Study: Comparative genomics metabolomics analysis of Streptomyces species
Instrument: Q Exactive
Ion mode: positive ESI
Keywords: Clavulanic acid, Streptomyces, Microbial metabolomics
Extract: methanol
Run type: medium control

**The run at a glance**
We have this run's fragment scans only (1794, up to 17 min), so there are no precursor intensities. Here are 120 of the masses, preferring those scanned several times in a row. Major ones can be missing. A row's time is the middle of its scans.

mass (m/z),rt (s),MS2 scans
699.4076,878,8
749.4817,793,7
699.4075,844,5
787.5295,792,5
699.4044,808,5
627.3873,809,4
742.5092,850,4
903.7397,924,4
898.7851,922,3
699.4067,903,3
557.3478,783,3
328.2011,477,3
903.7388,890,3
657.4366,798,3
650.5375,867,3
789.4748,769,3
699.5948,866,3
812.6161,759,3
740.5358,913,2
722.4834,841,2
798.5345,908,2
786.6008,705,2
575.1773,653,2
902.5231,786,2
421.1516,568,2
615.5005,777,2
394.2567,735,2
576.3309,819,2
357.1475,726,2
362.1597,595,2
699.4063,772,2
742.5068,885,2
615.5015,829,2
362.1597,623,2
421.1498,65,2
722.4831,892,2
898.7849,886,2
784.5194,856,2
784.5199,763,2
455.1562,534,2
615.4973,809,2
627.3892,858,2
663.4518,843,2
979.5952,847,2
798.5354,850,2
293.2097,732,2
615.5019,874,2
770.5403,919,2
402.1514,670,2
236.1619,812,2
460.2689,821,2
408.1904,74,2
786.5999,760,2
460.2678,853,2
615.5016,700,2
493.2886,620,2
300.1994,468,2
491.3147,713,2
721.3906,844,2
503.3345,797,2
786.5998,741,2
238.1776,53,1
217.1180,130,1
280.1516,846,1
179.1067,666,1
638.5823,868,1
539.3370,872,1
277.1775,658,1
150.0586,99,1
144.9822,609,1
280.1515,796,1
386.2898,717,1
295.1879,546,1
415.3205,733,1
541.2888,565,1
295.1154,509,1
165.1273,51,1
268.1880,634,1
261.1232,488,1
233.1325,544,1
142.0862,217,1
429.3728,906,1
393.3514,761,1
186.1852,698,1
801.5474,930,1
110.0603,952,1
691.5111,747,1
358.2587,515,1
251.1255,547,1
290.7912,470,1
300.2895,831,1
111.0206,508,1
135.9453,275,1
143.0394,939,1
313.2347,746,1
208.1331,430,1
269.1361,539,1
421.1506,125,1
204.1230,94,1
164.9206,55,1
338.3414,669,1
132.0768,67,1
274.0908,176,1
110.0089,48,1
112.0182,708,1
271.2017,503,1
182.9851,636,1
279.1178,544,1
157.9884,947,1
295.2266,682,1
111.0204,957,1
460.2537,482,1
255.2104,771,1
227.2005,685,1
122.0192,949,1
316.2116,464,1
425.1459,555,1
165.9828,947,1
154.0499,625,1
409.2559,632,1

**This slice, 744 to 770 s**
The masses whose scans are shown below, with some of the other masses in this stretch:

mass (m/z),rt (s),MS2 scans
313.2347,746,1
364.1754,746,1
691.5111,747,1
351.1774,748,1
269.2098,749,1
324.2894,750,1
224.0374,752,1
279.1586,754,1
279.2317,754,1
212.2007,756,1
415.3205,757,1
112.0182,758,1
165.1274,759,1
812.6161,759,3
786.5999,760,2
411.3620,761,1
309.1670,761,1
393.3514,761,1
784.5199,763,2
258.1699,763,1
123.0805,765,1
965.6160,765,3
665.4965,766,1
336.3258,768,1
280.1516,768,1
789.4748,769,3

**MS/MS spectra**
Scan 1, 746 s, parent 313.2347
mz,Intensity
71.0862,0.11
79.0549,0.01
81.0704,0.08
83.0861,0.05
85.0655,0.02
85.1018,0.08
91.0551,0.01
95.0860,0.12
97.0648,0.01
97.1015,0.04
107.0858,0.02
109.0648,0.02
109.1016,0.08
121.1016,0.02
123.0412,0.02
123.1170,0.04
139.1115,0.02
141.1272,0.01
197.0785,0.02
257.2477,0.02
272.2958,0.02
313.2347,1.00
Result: Likely formula C16H34O4 ([M+Na]+, ion C16H34NaO4+). (p = 0.93). Class: Organooxygen compounds. Another ion of the same compound would help confirm this.
Annotated peaks:
  71.0862 = C5H11+
  79.0549 = C6H7+
  81.0704 = C6H9+
  83.0861 = C6H11+
  85.0655 = C5H9O+
  85.1018 = C6H13+
  91.0551 = C7H7+
  95.0860 = C7H11+
  97.0648 = C6H9O+
  97.1015 = C7H13+
  107.0858 = C8H11+
  109.0648 = C7H9O+
  109.1016 = C8H13+
  121.1016 = C9H13+
  123.1170 = C9H15+
  139.1115 = C9H15O+
  141.1272 = C9H17O+
  313.2347 = C16H34NaO4+ precursor

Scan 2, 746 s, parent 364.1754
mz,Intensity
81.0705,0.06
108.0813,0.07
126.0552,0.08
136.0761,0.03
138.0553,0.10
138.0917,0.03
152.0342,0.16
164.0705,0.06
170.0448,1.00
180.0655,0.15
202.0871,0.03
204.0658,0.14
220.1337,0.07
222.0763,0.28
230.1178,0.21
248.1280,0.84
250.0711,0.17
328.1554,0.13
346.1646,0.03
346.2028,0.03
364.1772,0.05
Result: Likely formula C19H25NO6 ([M+H]+, ion C19H26NO6+). (p = 0.96).
Annotated peaks:
  81.0705 = C6H9+
  108.0813 = C7H10N+
  126.0552 = C6H8NO2+
  138.0553 = C7H8NO2+
  152.0342 = C7H6NO3+
  164.0705 = C9H10NO2+
  170.0448 = C7H8NO4+ loss of C12H18O2
  180.0655 = C9H10NO3+ loss of C10H16O3
  204.0658 = C11H10NO3+ loss of C8H16O3
  220.1337 = C13H18NO2+ loss of C6H8O4
  222.0763 = C11H12NO4+ loss of C8H14O2
  230.1178 = C14H16NO2+ loss of C5H10O4
  248.1280 = C14H18NO3+ loss of C5H8O3
  250.0711 = C12H12NO5+ loss of C7H14O
  328.1554 = C19H22NO4+ loss of 2 H2O
  364.1772 = C19H26NO6+ precursor

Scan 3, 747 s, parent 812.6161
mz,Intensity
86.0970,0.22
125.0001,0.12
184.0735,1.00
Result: [M+H]+ of PC 38:3, C46H86NO8P (rule-based lipid annotation).
Annotated peaks:
  86.0970 = C5H12N+
  125.0001 = C2H6O4P+
  184.0735 = C5H15NO4P+

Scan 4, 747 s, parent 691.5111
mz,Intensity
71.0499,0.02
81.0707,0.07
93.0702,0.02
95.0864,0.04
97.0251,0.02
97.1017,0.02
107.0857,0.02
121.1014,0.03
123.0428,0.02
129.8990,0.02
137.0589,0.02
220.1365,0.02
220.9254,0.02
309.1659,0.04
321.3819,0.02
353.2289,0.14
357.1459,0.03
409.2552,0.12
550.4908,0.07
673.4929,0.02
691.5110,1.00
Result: By mass alone: 121.1014 C9H13+, 107.0857 C8H11+, 97.1017 C7H13+, 93.0702 C7H9+. No formula scored well. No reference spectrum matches.

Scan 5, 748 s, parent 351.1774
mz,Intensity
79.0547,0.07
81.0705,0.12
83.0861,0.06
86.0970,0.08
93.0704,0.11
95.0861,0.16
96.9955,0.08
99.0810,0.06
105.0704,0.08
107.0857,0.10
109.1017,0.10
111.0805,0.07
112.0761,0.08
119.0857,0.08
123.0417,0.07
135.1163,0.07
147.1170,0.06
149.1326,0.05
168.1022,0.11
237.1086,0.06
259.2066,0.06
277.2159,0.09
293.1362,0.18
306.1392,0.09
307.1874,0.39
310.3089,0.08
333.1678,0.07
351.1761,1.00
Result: Neutral losses: H2O to 333.1678, CO2 to 307.1874. Candidate ion formulas, none certain: C15H31N2O3S2+, score 0.56. The first would be C15H30N2O3S2 as [M+H]+. Under C15H31N2O3S2+: fragments: 333.1678 C15H29N2O2S2+, 307.1874 C14H31N2OS2+, 293.1362 C12H25N2O2S2+, 237.1086 C9H21N2OS2+, 168.1022 C9H14NO2+, 149.1326 C11H17+, 147.1170 C11H15+, 135.1163 C10H15+, 119.0857 C9H11+, 112.0761 C6H10NO+, 111.0805 C7H11O+, 109.1017 C8H13+, 107.0857 C8H11+, 105.0704 C8H9+, 99.0810 C6H11O+, 96.9955 CH5O3S+, 95.0861 C7H11+, 93.0704 C7H9+, 86.0970 C5H12N+, 83.0861 C6H11+, 81.0705 C6H9+, 79.0547 C6H7+. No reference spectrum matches.

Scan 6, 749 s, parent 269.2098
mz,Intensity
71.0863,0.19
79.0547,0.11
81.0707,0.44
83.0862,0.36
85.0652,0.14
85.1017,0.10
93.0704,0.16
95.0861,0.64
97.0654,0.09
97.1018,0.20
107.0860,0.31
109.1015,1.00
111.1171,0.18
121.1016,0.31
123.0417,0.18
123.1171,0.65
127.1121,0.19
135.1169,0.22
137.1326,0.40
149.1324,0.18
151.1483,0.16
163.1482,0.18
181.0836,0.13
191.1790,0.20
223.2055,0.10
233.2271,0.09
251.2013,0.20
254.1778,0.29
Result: By mass alone: 163.1482 C12H19+, 151.1483 C11H19+, 149.1324 C11H17+, 137.1326 C10H17+, 135.1169 C10H15+, 127.1121 C8H15O+, 123.1171 C9H15+, 121.1016 C9H13+, 111.1171 C8H15+, 109.1015 C8H13+, 107.0860 C8H11+, 97.1018 C7H13+, 97.0654 C6H9O+, 95.0861 C7H11+, 93.0704 C7H9+, 85.1017 C6H13+, 85.0652 C5H9O+, 79.0547 C6H7+. No formula scored well. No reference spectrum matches.

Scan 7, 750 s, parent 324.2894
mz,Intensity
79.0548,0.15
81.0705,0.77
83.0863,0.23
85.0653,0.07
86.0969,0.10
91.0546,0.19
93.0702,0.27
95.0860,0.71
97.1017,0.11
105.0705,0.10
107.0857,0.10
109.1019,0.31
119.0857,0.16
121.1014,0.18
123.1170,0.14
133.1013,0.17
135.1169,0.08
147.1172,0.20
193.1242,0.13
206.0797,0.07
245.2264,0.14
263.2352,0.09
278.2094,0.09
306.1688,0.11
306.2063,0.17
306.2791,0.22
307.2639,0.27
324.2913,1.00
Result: Likely formula C20H37NO2 ([M+H]+, ion C20H38NO2+). (p = 0.94).
Annotated peaks:
  79.0548 = C6H7+
  81.0705 = C6H9+
  83.0863 = C6H11+
  85.0653 = C5H9O+
  86.0969 = C5H12N+
  91.0546 = C7H7+
  93.0702 = C7H9+
  95.0860 = C7H11+
  97.1017 = C7H13+
  105.0705 = C8H9+
  107.0857 = C8H11+
  109.1019 = C8H13+
  119.0857 = C9H11+
  121.1014 = C9H13+
  123.1170 = C9H15+
  133.1013 = C10H13+
  135.1169 = C10H15+ loss of C10H23NO2
  147.1172 = C11H15+
  245.2264 = C18H29+
  306.2791 = C20H36NO+ loss of H2O
  307.2639 = C20H35O2+ loss of NH3
  324.2913 = C20H38NO2+ precursor

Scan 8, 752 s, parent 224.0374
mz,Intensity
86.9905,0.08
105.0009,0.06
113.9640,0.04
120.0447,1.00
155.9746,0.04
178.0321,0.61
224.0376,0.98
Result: [M+H]+ of Dihydroaeruginoic acid (C10H9NO3S); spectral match. O=C(O)C1CSC(c2ccccc2O)=N1. (Organic acids and derivatives / Carboxylic acids and derivatives).
Annotated peaks:
  86.9905 = C3H3OS+ loss of C7H7NO2
  105.0009 = C3H5O2S+ loss of C7H5NO
  120.0447 = C7H6NO+ loss of C3H4O2S
  178.0321 = C9H8NOS+ loss of CH2O2
  224.0376 = C10H10NO3S+ precursor

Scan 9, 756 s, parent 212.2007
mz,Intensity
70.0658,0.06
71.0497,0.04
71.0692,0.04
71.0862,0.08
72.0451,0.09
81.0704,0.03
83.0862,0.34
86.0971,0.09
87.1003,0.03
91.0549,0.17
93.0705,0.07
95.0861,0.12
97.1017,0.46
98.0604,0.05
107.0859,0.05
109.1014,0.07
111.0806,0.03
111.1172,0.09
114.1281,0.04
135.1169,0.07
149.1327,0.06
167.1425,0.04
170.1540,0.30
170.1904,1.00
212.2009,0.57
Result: Likely formula C13H25NO ([M+H]+, ion C13H26NO+). (p = 0.80).
Annotated peaks:
  70.0658 = C4H8N+ loss of C9H18O
  71.0862 = C5H11+ loss of C8H15NO
  72.0451 = C3H6NO+ loss of C10H20
  83.0862 = C6H11+ loss of C7H15NO
  86.0971 = C5H12N+ loss of C8H14O
  91.0549 = C7H7+
  93.0705 = C7H9+
  95.0861 = C7H11+ loss of C6H15NO
  97.1017 = C7H13+ loss of C6H13NO
  98.0604 = C5H8NO+ loss of C8H18
  107.0859 = C8H11+
  109.1014 = C8H13+ loss of C5H13NO
  111.1172 = C8H15+ loss of C5H11NO
  114.1281 = C7H16N+ loss of C6H10O
  135.1169 = C10H15+
  149.1327 = C11H17+
  170.1540 = C10H20NO+ loss of C3H6
  170.1904 = C11H24N+ loss of C2H2O
  212.2009 = C13H26NO+ precursor
Possible structures for C13H25NO [M+H]+ (probability):
  N-undec-10-enylacetamide, C=CCCCCCCCCCNC(C)=O 0.15
  not listed 0.85

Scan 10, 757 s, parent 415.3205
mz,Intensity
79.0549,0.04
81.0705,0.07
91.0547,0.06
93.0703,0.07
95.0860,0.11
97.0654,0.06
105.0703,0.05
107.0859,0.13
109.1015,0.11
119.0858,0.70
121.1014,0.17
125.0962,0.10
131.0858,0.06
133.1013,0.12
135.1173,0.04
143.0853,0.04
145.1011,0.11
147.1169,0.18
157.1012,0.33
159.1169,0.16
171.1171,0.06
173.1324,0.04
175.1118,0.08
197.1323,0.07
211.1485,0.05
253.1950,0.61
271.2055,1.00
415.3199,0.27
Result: Likely formula C27H42O3 ([M+H]+, ion C27H43O3+). (p = 0.80).
Annotated peaks:
  81.0705 = C6H9+
  91.0547 = C7H7+
  93.0703 = C7H9+
  95.0860 = C7H11+
  97.0654 = C6H9O+
  105.0703 = C8H9+
  107.0859 = C8H11+
  109.1015 = C8H13+
  119.0858 = C9H11+
  121.1014 = C9H13+
  125.0962 = C8H13O+
  131.0858 = C10H11+
  133.1013 = C10H13+
  135.1173 = C10H15+
  143.0853 = C11H11+
  145.1011 = C11H13+
  147.1169 = C11H15+
  157.1012 = C12H13+
  159.1169 = C12H15+
  171.1171 = C13H15+
  175.1118 = C12H15O+
  197.1323 = C15H17+
  211.1485 = C16H19+
  253.1950 = C19H25+ loss of C8H18O3
  271.2055 = C19H27O+ loss of C8H16O2
  415.3199 = C27H43O3+ precursor
Possible structures for C27H42O3 [M+H]+ (probability):
  Smilagenone, CC1CCC2(OC1)OC1CC3C4CCC5CC(=O)CCC5(C)C4CCC3(C)C1C2C 0.14
  CC1CCC2(OC1)OC1C(=O)C3C4CCC5CCCCC5(C)C4CCC3(C)C1C2C 0.06
  CC1CCC2(OC1)OC1CC3C4CC(O)C5CC=CCC5(C)C4CCC3(C)C1C2C 0.04
  CC1CCC2(OC1)OC1CC3C4CCC5CCCCC5(C)C4C(=O)CC3(C)C1C2C 0.04
  not listed 0.72

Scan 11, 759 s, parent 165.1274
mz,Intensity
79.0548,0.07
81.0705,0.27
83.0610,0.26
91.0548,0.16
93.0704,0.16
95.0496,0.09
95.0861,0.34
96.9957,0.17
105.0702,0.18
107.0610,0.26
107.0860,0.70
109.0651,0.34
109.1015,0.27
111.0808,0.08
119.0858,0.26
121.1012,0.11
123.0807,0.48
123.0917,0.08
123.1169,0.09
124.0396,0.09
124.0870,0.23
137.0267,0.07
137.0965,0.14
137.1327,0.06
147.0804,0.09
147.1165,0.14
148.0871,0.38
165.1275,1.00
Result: The ion is C11H17O+. (p = 1.00).
Annotated peaks:
  79.0548 = C6H7+ loss of C5H10O
  81.0705 = C6H9+ loss of C5H8O
  91.0548 = C7H7+ loss of C4H10O
  93.0704 = C7H9+ loss of C4H8O
  95.0496 = C6H7O+ loss of C5H10
  95.0861 = C7H11+ loss of C4H6O
  105.0702 = C8H9+ loss of C3H8O
  107.0860 = C8H11+ loss of C3H6O
  109.0651 = C7H9O+ loss of C4H8
  109.1015 = C8H13+ loss of C3H4O
  111.0808 = C7H11O+ loss of C4H6
  119.0858 = C9H11+ loss of C2H6O
  121.1012 = C9H13+ loss of C2H4O
  123.0807 = C8H11O+ loss of C3H6
  123.1169 = C9H15+ loss of C2H2O
  137.0965 = C9H13O+ loss of C2H4
  137.1327 = C10H17+ loss of CO
  147.1165 = C11H15+ loss of H2O
  165.1275 = C11H17O+ precursor

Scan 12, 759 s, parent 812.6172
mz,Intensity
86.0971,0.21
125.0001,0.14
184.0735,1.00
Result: Lipid: PC 38:3 (C46H86NO8P, [M+H]+). Sum composition; the individual chains are not resolved.
Annotated peaks:
  86.0971 = C5H12N+
  125.0001 = C2H6O4P+
  184.0735 = C5H15NO4P+

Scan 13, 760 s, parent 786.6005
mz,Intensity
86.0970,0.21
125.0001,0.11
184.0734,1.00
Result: Lipid: PC 36:2 (C44H84NO8P, [M+H]+). Sum composition; the individual chains are not resolved.
Annotated peaks:
  86.0970 = C5H12N+
  125.0001 = C2H6O4P+
  184.0734 = C5H15NO4P+

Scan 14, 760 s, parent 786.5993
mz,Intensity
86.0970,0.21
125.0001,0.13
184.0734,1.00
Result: PC 36:2, C44H84NO8P, [M+H]+; phosphatidylcholine by its class-specific fragments.
Annotated peaks:
  86.0970 = C5H12N+
  125.0001 = C2H6O4P+
  184.0734 = C5H15NO4P+

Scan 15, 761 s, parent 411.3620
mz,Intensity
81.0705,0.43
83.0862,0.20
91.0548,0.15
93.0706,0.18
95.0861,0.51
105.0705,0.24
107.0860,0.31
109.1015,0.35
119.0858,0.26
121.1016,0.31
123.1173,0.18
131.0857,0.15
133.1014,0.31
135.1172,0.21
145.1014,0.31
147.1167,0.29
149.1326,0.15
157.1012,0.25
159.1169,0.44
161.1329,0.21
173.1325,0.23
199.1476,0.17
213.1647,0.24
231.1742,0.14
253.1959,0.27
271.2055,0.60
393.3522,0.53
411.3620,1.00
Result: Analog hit: Ergosterol | CC(C)C(C)C=CC(C)C1CCC2C3=CC=C4CC(O)CCC4(C)C3CCC21C | [M+H]+ | delta +14.0157 | +CH2. (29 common, 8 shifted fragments) Ion C29H47O+, neutral C29H46O. Likely change: one more CH2 (methylated form or homolog). The scaffold is a hypothesis.
Annotated peaks:
  81.0705 = C6H9+
  83.0862 = C6H11+
  91.0548 = C7H7+
  93.0706 = C7H9+
  95.0861 = C7H11+
  105.0705 = C8H9+
  107.0860 = C8H11+
  109.1015 = C8H13+
  119.0858 = C9H11+
  121.1016 = C9H13+
  123.1173 = C9H15+
  131.0857 = C10H11+
  133.1014 = C10H13+
  135.1172 = C10H15+
  145.1014 = C11H13+
  147.1167 = C11H15+
  149.1326 = C11H17+
  157.1012 = C12H13+
  159.1169 = C12H15+
  161.1329 = C12H17+
  173.1325 = C13H17+
  213.1647 = C16H21+ loss of C13H26O
  231.1742 = C16H23O+ loss of C13H24
  253.1959 = C19H25+ loss of C10H22O
  271.2055 = C19H27O+ loss of C10H20
  393.3522 = C29H45+ loss of H2O
  411.3620 = C29H47O+ precursor

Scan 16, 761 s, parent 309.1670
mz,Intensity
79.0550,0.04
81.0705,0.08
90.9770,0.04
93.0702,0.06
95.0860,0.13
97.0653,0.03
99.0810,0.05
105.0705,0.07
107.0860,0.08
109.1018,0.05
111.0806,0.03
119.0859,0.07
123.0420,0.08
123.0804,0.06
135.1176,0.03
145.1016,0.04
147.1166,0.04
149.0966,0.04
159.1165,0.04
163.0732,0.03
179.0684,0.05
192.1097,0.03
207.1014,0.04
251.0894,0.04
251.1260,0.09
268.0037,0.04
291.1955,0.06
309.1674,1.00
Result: Ion formula probably C15H26NaO5+. The call may need more than this one scan. (p = 0.73).
Annotated peaks:
  79.0550 = C6H7+
  81.0705 = C6H9+
  93.0702 = C7H9+
  95.0860 = C7H11+
  97.0653 = C6H9O+
  99.0810 = C6H11O+
  105.0705 = C8H9+
  107.0860 = C8H11+
  109.1018 = C8H13+
  111.0806 = C7H11O+ loss of C8H15NaO4
  119.0859 = C9H11+
  123.0420 = C5H8NaO2+ loss of C10H18O3
  123.0804 = C8H11O+ loss of C7H15NaO4
  135.1176 = C10H15+ loss of C5H11NaO5
  145.1016 = C11H13+
  147.1166 = C11H15+
  149.0966 = C10H13O+
  159.1165 = C12H15+
  163.0732 = C8H12NaO2+ loss of C7H14O3
  179.0684 = C8H12NaO3+ loss of C7H14O2
  207.1014 = C12H15O3+
  251.0894 = C11H16NaO5+ loss of C4H10
  251.1260 = C12H20NaO4+ loss of C3H6O
  309.1674 = C15H26NaO5+ precursor

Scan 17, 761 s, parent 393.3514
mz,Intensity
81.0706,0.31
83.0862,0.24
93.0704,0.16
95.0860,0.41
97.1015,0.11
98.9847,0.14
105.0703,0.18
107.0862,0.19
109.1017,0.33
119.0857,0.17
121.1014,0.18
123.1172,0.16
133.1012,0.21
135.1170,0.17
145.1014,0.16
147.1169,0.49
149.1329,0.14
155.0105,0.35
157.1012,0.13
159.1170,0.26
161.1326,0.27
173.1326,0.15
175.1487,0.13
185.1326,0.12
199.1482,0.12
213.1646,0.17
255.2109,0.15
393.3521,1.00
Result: Comes out with scan 15, and together they fit one molecule, C29H46O, as [M+H]+ there and [M+H-H2O]+ here. The ion is then C29H45+.
Annotated peaks:
  81.0706 = C6H9+
  83.0862 = C6H11+
  93.0704 = C7H9+
  95.0860 = C7H11+
  97.1015 = C7H13+
  105.0703 = C8H9+
  107.0862 = C8H11+
  109.1017 = C8H13+
  119.0857 = C9H11+
  121.1014 = C9H13+
  123.1172 = C9H15+
  133.1012 = C10H13+
  135.1170 = C10H15+
  145.1014 = C11H13+
  147.1169 = C11H15+
  149.1329 = C11H17+
  157.1012 = C12H13+
  159.1170 = C12H15+
  161.1326 = C12H17+
  173.1326 = C13H17+
  175.1487 = C13H19+
  185.1326 = C14H17+
  199.1482 = C15H19+ loss of C14H26
  213.1646 = C16H21+ loss of C13H24
  255.2109 = C19H27+ loss of C10H18
  393.3521 = C29H45+ precursor

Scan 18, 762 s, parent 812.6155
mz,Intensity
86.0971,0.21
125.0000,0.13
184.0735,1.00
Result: Fragments are those of a phosphatidylcholine. Mass fits PC 38:3, C46H86NO8P, as [M+H]+. Sum composition; the individual chains are not resolved.
Annotated peaks:
  86.0971 = C5H12N+
  125.0000 = C2H6O4P+
  184.0735 = C5H15NO4P+

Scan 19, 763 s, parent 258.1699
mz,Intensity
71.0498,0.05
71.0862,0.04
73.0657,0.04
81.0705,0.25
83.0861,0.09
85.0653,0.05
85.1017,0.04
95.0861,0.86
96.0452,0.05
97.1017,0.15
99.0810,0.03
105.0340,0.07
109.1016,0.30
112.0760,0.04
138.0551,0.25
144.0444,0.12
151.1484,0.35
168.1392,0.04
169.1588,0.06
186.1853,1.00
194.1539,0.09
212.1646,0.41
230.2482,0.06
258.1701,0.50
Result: Likely formula C13H23NO4 ([M+H]+, ion C13H24NO4+). (p = 0.89). Class: Carboxylic acids and derivatives.
Annotated peaks:
  71.0498 = C4H7O+ loss of C9H17NO3
  73.0657 = C4H9O+ loss of C9H15NO3
  81.0705 = C6H9+ loss of C7H15NO4
  83.0861 = C6H11+ loss of C7H13NO4
  85.0653 = C5H9O+ loss of C8H15NO3
  95.0861 = C7H11+ loss of C6H13NO4
  96.0452 = C5H6NO+ loss of C8H18O3
  97.1017 = C7H13+ loss of C6H11NO4
  105.0340 = C7H5O+
  109.1016 = C8H13+ loss of C5H11NO4
  138.0551 = C7H8NO2+
  151.1484 = C11H19+ loss of C2H5NO4
  169.1588 = C11H21O+ loss of C2H3NO3
  186.1853 = C11H24NO+ loss of C2O3
  194.1539 = C12H20NO+ loss of CH2O2 + H2O
  212.1646 = C12H22NO2+ loss of CH2O2
  258.1701 = C13H24NO4+ precursor

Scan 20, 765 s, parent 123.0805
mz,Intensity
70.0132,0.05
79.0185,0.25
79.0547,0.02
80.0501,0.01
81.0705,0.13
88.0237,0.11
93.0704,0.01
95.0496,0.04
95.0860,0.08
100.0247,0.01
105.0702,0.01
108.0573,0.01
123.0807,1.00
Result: The ion is C8H11O+. Possibly formed in the source. (p = 1.00).
Annotated peaks:
  79.0185 = C5H3O+ loss of C3H8
  79.0547 = C6H7+ loss of C2H4O
  81.0705 = C6H9+ loss of C2H2O
  93.0704 = C7H9+ loss of CH2O
  95.0496 = C6H7O+ loss of C2H4
  95.0860 = C7H11+ loss of CO
  105.0702 = C8H9+ loss of H2O
  123.0807 = C8H11O+ precursor

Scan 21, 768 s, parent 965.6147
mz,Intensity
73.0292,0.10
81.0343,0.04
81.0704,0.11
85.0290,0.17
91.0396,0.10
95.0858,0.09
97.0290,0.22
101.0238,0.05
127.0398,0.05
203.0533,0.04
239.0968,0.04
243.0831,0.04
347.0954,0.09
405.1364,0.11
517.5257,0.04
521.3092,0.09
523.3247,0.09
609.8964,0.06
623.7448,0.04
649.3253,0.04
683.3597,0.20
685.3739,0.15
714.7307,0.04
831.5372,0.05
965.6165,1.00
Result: By mass alone: 101.0238 C4H5O3+, 97.0290 C5H5O2+, 95.0858 C7H11+, 85.0290 C4H5O2+, 81.0704 C6H9+. No formula scored well. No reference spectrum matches.

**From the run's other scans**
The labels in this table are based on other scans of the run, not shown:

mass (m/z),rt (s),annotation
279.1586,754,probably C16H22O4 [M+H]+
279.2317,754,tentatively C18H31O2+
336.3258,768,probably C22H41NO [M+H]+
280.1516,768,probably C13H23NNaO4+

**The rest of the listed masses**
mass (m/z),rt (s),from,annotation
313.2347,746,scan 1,probably C16H34O4 [M+Na]+
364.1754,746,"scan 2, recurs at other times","probably C19H25NO6 [M+H]+ (perhaps background, or a peak's tail)"
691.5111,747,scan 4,unassigned
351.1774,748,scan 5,unassigned
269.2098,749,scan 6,unassigned
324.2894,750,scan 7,probably C20H37NO2 [M+H]+
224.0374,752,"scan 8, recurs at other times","putatively Dihydroaeruginoic acid, C10H9NO3S [M+H]+ (perhaps background, or a peak's tail)"
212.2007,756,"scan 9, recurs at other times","probably C13H25NO [M+H]+ (perhaps background, or a peak's tail)"
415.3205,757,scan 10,probably C27H42O3 [M+H]+
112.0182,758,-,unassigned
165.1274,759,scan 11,C11H17O+
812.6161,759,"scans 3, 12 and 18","PC 38:3, C46H86NO8P [M+H]+"
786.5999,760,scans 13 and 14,"PC 36:2, C44H84NO8P [M+H]+"
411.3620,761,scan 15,probably C29H46O [M+H]+
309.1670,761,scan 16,tentatively C15H26NaO5+
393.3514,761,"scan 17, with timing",probably [M+H-H2O]+ of the molecule that gives 411.3620 (C29H46O)
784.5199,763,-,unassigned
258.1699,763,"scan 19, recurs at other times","probably C13H23NO4 [M+H]+ (perhaps background, or a peak's tail)"
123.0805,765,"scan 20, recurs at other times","C8H11O+ (perhaps background, or a peak's tail)"
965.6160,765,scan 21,unassigned
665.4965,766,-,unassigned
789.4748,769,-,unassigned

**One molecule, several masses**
- At 761 s, 2 masses probably come from one molecule, C29H46O: 411.3620 [M+H]+ and 393.3514 [M+H-H2O]+.